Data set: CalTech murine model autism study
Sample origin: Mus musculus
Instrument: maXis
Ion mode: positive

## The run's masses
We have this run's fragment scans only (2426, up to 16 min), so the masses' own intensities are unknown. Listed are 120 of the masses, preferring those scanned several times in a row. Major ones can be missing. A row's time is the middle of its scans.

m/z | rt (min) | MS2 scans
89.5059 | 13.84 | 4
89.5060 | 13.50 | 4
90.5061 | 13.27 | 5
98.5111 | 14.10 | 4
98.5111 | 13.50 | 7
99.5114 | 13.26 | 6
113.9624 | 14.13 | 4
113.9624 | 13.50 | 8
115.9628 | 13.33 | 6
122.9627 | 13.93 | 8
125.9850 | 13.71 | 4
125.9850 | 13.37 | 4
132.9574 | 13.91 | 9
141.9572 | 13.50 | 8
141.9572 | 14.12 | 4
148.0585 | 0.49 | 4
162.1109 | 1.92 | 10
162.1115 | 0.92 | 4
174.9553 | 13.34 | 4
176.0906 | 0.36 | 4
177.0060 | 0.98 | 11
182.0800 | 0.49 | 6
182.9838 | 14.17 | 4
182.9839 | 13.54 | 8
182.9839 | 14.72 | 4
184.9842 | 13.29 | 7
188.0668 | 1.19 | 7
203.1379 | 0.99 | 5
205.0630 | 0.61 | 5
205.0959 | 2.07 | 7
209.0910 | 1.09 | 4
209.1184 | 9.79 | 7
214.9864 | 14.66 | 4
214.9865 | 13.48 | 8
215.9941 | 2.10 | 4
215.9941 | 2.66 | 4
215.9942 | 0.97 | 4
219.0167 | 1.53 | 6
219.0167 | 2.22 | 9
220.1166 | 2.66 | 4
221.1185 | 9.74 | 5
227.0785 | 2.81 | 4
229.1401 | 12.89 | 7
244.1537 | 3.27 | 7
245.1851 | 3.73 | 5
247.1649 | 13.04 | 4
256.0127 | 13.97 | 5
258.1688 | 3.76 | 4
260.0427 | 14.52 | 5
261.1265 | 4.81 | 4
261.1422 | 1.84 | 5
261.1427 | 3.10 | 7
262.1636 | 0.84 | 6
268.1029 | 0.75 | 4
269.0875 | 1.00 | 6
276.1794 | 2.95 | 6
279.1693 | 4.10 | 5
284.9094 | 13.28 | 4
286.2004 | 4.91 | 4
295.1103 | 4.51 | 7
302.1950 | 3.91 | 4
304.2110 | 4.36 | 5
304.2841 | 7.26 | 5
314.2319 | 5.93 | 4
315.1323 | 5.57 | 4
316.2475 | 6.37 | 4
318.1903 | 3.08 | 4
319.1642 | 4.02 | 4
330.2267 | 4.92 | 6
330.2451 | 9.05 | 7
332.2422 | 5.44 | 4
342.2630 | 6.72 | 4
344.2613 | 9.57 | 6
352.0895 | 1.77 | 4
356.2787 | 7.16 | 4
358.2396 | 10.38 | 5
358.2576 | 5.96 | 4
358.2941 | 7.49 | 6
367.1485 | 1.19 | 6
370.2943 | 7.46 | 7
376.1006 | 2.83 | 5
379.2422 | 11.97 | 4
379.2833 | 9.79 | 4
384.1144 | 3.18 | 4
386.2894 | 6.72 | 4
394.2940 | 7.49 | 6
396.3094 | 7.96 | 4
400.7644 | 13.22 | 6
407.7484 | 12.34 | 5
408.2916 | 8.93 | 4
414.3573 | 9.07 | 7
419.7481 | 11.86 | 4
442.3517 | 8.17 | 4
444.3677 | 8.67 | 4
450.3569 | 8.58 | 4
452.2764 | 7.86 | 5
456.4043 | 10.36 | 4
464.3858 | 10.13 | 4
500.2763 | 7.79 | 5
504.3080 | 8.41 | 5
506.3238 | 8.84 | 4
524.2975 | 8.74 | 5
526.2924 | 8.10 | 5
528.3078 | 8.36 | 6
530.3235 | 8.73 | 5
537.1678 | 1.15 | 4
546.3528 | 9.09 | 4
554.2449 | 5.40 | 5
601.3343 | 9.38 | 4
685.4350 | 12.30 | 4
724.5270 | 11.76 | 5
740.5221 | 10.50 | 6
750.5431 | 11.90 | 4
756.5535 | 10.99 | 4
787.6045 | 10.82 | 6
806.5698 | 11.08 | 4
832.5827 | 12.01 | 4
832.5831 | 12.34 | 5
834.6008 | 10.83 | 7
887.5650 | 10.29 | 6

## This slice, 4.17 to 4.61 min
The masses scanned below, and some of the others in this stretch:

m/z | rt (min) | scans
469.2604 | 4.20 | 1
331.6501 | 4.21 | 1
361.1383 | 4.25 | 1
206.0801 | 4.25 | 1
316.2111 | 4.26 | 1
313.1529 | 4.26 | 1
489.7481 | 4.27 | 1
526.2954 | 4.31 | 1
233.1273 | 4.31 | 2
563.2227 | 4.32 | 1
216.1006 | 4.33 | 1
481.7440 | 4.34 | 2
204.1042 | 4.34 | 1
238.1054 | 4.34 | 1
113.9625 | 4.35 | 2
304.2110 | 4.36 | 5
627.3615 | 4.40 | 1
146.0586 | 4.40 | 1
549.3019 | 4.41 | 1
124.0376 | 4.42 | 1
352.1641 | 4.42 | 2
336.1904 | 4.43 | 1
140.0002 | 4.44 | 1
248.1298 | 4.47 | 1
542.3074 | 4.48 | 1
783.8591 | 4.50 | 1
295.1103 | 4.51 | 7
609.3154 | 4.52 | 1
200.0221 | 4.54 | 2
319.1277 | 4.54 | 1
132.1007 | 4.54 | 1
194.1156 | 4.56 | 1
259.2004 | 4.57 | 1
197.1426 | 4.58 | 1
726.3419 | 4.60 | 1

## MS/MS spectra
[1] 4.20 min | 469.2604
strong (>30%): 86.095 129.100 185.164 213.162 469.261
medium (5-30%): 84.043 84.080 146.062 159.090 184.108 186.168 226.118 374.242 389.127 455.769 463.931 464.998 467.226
By mass alone: 159.090 C10H11N2+, 86.095 C5H12N+, 84.080 C5H10N+. Often a marker: 159.090 (tryptophan immonium), 86.095 (leucine or isoleucine immonium), 84.080 (lysine or pipecolate immonium); isomers are possible.

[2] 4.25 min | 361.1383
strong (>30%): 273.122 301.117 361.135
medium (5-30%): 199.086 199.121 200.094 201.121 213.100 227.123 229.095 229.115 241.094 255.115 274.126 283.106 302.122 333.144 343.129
Ion C18H21N2O6+, likely [M+H]+ of C18H20N2O6; structure open.
Peaks:
- m/z 199.086 C12H11N2O+
- m/z 199.121 C13H15N2+
- m/z 200.094 C12H12N2O+•
- m/z 213.100 C13H13N2O+
- m/z 229.095 C13H13N2O2+
- m/z 229.115 C10H17N2O4+
- m/z 241.094 C14H13N2O2+
- m/z 273.122 C15H17N2O3+ (C3H4O3 lost)
- m/z 283.106 C16H15N2O3+ (C2H6O3 lost)
- m/z 301.117 C16H17N2O4+ (C2H4O2 lost)
- m/z 333.144 C17H21N2O5+ (CO lost)
- m/z 361.135 C18H21N2O6+ precursor

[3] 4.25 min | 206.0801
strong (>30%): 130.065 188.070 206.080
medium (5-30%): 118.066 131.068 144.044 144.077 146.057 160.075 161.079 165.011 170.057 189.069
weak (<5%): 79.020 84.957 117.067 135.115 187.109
[M+H]+ of C11H11NO3, probably Indolelactic acid, O=C(O)C(O)Cc1c[nH]c2ccccc12. Class: Indoles and derivatives. A better scan would help confirm this.
Ranked candidates for C11H11NO3 [M+H]+:
- Indolelactic acid, O=C(O)C(O)Cc1c[nH]c2ccccc12, p=83%
- not listed, p=17%
Peaks:
- m/z 130.065 C9H8N+ indolylmethyl (quinolinium)
- m/z 144.044 C9H6NO+ (C2H6O2 lost)
- m/z 160.075 C10H10NO+ (CH2O2 lost)
- m/z 188.070 C11H10NO2+ (H2O lost)
- m/z 206.080 C11H12NO3+ precursor

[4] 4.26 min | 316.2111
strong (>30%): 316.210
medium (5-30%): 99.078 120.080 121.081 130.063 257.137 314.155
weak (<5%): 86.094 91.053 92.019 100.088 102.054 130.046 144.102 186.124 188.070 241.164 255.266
Tentative composition C16H30NO5+. A better scan would help confirm this.

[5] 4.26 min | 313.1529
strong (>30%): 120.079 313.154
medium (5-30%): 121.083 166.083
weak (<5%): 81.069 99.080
Phe-Phe, NC(Cc1ccccc1)C(=O)NC(Cc1ccccc1)C(=O)O or a close isomer (C18H20N2O3, [M+H]+). Class: Carboxylic acids and derivatives.
Peaks:
- m/z 99.080 C6H11O+
- m/z 120.079 C8H10N+
- m/z 313.154 C18H21N2O3+ precursor

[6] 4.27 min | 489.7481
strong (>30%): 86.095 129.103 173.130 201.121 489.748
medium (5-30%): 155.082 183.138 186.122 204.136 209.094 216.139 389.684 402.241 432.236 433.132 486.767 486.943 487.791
By mass alone: 129.103 C6H13N2O+, 86.095 C5H12N+. Often a marker: 86.095 (leucine or isoleucine immonium); isomers are possible.

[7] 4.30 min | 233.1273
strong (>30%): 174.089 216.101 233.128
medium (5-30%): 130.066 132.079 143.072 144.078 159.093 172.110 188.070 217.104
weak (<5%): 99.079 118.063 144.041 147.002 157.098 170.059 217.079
Tentative: Tryptophan ethyl ester (C13H16N2O2, [M+H]+), O(CC)C(=O)C(N)Cc1c[nH]c2ccccc12, or a close isomer. (Carboxylic acids and derivatives).
Peaks:
- m/z 118.063 C8H8N+
- m/z 132.079 C9H10N+
- m/z 143.072 C10H9N+•
- m/z 170.059 C11H8NO+
- m/z 172.110 C12H14N+ (CH3NO2 lost)
- m/z 174.089 C11H12NO+ (C2H5NO lost)
- m/z 188.070 C11H10NO2+ (C2H7N lost)
- m/z 216.101 C13H14NO2+ (NH3 lost)
- m/z 233.128 C13H17N2O2+ precursor

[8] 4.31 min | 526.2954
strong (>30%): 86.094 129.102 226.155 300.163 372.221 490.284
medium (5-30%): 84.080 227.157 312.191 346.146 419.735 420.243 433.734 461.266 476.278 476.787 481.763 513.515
Tentative composition C27H45NO7P+. A better scan would help confirm this.

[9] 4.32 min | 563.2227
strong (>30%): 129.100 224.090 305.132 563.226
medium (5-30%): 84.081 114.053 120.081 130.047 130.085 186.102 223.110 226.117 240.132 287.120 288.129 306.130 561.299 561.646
By mass alone: 120.081 C8H10N+, 84.081 C5H10N+. Often a marker: 120.081 (phenylalanine immonium), 84.081 (lysine or pipecolate immonium); isomers are possible.

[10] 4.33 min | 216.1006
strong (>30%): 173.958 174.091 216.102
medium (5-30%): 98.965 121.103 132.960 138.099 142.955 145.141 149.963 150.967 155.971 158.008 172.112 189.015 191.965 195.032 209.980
Elutes with scan 7, and the two masses fit one molecule, C13H16N2O2, as [M+H]+ there and [M+H-NH3]+ here. So this ion is probably C13H14NO2+.

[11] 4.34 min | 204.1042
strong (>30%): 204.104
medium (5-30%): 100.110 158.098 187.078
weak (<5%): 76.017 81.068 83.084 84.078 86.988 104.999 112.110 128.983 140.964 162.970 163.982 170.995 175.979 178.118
Ion C9H18NO2S+, likely [M+H]+ of C9H17NO2S; structure open. A better scan would help confirm this.
Peaks:
- m/z 86.988 C3H3OS+
- m/z 100.110 C6H14N+
- m/z 104.999 C3H5O2S+ (C6H13N lost)
- m/z 158.098 C8H16NS+ (CH2O2 lost)
- m/z 187.078 C9H15O2S+ (NH3 lost)
- m/z 204.104 C9H18NO2S+ precursor

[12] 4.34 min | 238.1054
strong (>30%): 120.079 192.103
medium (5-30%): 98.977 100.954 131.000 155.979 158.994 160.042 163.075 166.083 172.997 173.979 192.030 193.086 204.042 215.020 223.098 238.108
[M+H]+ of C12H15NO4; a weak lead is N-lactoyl-phenylalanine, CC(O)C(=O)NC(Cc1ccccc1)C(=O)O or something close to it.

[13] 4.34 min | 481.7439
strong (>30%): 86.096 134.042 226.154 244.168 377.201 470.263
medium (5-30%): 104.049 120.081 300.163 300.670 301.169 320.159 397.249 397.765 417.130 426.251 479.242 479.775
By mass alone: 120.081 C8H10N+, 104.049 C7H6N+, 86.096 C5H12N+. Often a marker: 120.081 (phenylalanine immonium), 86.096 (leucine or isoleucine immonium); isomers are possible.

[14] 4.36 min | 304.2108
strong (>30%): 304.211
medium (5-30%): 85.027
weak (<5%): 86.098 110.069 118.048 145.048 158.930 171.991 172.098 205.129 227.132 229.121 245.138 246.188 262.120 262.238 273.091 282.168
The ion is C15H30NO5+. A better scan would help confirm this.

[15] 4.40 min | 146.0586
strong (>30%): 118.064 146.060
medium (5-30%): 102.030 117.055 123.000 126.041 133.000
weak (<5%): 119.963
Tentative composition C9H8NO+. A better scan would help confirm this.
Peaks:
- m/z 118.064 C8H8N+ (CO lost)
- m/z 146.060 C9H8NO+ precursor

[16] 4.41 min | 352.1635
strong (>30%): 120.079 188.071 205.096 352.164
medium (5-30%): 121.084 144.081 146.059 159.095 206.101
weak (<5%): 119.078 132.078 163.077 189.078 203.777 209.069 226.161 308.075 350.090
H-phe-trp-oh, NC(Cc1ccccc1)C(=O)NC(Cc1c[nH]c2ccccc12)C(=O)O or a close isomer (C20H21N3O3, [M+H]+). Class: Carboxylic acids and derivatives.
Peaks:
- m/z 120.079 C8H10N+
- m/z 144.081 C10H10N+
- m/z 146.059 C9H8NO+
- m/z 205.096 C11H13N2O2+
- m/z 352.164 C20H22N3O3+ precursor

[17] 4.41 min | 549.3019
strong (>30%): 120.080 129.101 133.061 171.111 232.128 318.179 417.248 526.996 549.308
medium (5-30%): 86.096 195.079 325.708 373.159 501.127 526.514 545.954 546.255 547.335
By mass alone: 120.080 C8H10N+, 86.096 C5H12N+. Often a marker: 120.080 (phenylalanine immonium), 86.096 (leucine or isoleucine immonium); isomers are possible.

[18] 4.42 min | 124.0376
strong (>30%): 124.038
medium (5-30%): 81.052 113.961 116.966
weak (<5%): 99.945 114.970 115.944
Likely inorganic or metal-containing ion. A better scan would help confirm this.

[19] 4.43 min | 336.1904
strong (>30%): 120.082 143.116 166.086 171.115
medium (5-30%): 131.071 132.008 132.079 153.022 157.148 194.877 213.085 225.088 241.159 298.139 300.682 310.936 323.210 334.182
Tentative composition C17H26N3O4+.

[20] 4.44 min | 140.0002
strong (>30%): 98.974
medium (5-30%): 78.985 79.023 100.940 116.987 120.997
Tentative composition C2H6NO4S+. A better scan would help confirm this.
Peaks:
- m/z 78.985 CH3O2S+ (CH3NO2 lost)
- m/z 98.974 H3O4S+ (C2H3N lost)

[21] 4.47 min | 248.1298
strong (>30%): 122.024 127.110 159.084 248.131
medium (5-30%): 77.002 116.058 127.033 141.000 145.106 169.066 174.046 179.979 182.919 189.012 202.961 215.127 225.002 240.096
Tentative composition C11H22NO3S+. A better scan would help confirm this.
Peaks:
- m/z 127.110 C8H15O+
- m/z 159.084 C8H15OS+ (C3H7NO2 lost)
- m/z 248.131 C11H22NO3S+ precursor

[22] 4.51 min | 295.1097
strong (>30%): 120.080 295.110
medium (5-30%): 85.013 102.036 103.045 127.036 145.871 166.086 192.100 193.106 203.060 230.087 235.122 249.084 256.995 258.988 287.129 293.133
Tentative composition C14H19N2O3S+. A better scan would help confirm this.

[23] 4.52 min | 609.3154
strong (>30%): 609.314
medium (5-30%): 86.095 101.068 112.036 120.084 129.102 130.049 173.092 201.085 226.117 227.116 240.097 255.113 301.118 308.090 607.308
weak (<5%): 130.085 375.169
By mass alone: 130.049 C5H8NO3+, 86.095 C5H12N+. Often a marker: 86.095 (leucine or isoleucine immonium); isomers are possible.

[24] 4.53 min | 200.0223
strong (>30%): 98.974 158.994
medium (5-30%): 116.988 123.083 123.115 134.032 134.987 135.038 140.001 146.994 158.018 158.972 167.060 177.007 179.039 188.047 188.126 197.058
Reads as calcium adduct ion (CaC6H10NO4+). A better scan would help confirm this.

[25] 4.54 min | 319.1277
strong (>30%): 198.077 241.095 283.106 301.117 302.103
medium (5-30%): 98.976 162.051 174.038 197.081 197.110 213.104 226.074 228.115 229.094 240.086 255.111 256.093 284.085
Ion C16H19N2O5+, likely [M+H]+ of C16H18N2O5; structure open.
Peaks:
- m/z 174.038 C6H8NO5+
- m/z 197.081 C10H13O4+
- m/z 198.077 C12H10N2O+•
- m/z 229.094 C10H15NO5+•
- m/z 240.086 C11H14NO5+ (C5H5N lost)
- m/z 241.095 C14H13N2O2+ (C2H6O3 lost)
- m/z 255.111 C15H15N2O2+ (CH2O2 + H2O lost)
- m/z 283.106 C16H15N2O3+ (2 H2O lost)
- m/z 301.117 C16H17N2O4+ (H2O lost)

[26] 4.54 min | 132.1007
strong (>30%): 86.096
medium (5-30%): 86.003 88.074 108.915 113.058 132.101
Ion C6H14NO2+, likely [M+H]+ of C6H13NO2; structure open.
Ranked candidates for C6H13NO2 [M+H]+:
- Leucine, CC(C)CC(N)C(=O)O, p=11%
- not listed, p=89%
Peaks:
- m/z 86.096 C5H12N+ (CH2O2 lost)
- m/z 88.074 C4H10NO+ (C2H4O lost)
- m/z 132.101 C6H14NO2+ precursor

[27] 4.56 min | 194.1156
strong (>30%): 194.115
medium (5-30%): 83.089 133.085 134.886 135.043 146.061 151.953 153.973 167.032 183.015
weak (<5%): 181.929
Tentative composition C11H16NO2+. A better scan would help confirm this.

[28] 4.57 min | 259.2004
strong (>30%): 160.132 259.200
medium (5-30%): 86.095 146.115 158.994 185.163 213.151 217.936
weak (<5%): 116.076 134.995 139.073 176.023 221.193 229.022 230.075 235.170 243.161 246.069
Tentative composition C13H27N2O3+. Class: Carboxylic acids and derivatives.
Peaks:
- m/z 86.095 C5H12N+
- m/z 160.132 C8H18NO2+ (C5H9NO lost)
- m/z 185.163 C10H21N2O+ (C3H6O2 lost)
- m/z 259.200 C13H27N2O3+ precursor

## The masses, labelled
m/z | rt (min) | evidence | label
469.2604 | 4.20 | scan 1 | not assigned
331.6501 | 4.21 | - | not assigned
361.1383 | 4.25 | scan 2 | probably C18H20N2O6 [M+H]+
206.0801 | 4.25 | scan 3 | likely Indolelactic acid, C11H11NO3 [M+H]+
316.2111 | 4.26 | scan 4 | tentatively C16H30NO5+
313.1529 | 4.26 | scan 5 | Phe-Phe or an isomer, C18H20N2O3 [M+H]+
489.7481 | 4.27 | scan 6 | not assigned
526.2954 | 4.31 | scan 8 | tentatively C27H45NO7P+
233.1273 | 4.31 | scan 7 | tentatively Tryptophan ethyl ester or an isomer, C13H16N2O2 [M+H]+
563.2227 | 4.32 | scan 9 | not assigned
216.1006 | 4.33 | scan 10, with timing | probably [M+H-NH3]+ of the molecule that gives 233.1273 (tentatively Tryptophan ethyl ester or an isomer)
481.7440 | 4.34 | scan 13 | not assigned
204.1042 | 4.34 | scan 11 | probably C9H17NO2S [M+H]+
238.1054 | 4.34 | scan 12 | tentatively N-lactoyl-phenylalanine or an isomer, C12H15NO4 [M+H]+
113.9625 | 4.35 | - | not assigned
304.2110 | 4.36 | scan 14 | probably C15H30NO5+
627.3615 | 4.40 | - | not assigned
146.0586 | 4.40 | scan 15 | tentatively C9H8NO+
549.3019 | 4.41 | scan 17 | not assigned
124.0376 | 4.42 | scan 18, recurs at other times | probably an inorganic or metal-containing ion (perhaps background, or a peak's tail)
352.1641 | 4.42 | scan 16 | H-phe-trp-oh or an isomer, C20H21N3O3 [M+H]+
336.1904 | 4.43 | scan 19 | tentatively C17H26N3O4+
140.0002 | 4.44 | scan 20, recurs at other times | tentatively C2H6NO4S+ (perhaps background, or a peak's tail)
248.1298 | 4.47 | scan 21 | tentatively C11H22NO3S+
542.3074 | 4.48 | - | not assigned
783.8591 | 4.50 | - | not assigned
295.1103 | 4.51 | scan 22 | tentatively C14H19N2O3S+
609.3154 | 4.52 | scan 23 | not assigned
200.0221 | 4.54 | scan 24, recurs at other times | probably a calcium adduct ion (perhaps background, or a peak's tail)
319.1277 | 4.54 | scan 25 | probably C16H18N2O5 [M+H]+
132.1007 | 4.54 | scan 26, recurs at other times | probably C6H13NO2 [M+H]+ (perhaps background, or a peak's tail)
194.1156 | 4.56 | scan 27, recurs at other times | tentatively C11H16NO2+ (perhaps background, or a peak's tail)
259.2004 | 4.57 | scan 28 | tentatively C13H27N2O3+
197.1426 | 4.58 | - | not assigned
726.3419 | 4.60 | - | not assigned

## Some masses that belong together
- At 4.31 min, 2 masses probably come from one molecule, tentatively Tryptophan ethyl ester or an isomer (C13H16N2O2): 233.1273 [M+H]+ and 216.1006 [M+H-NH3]+.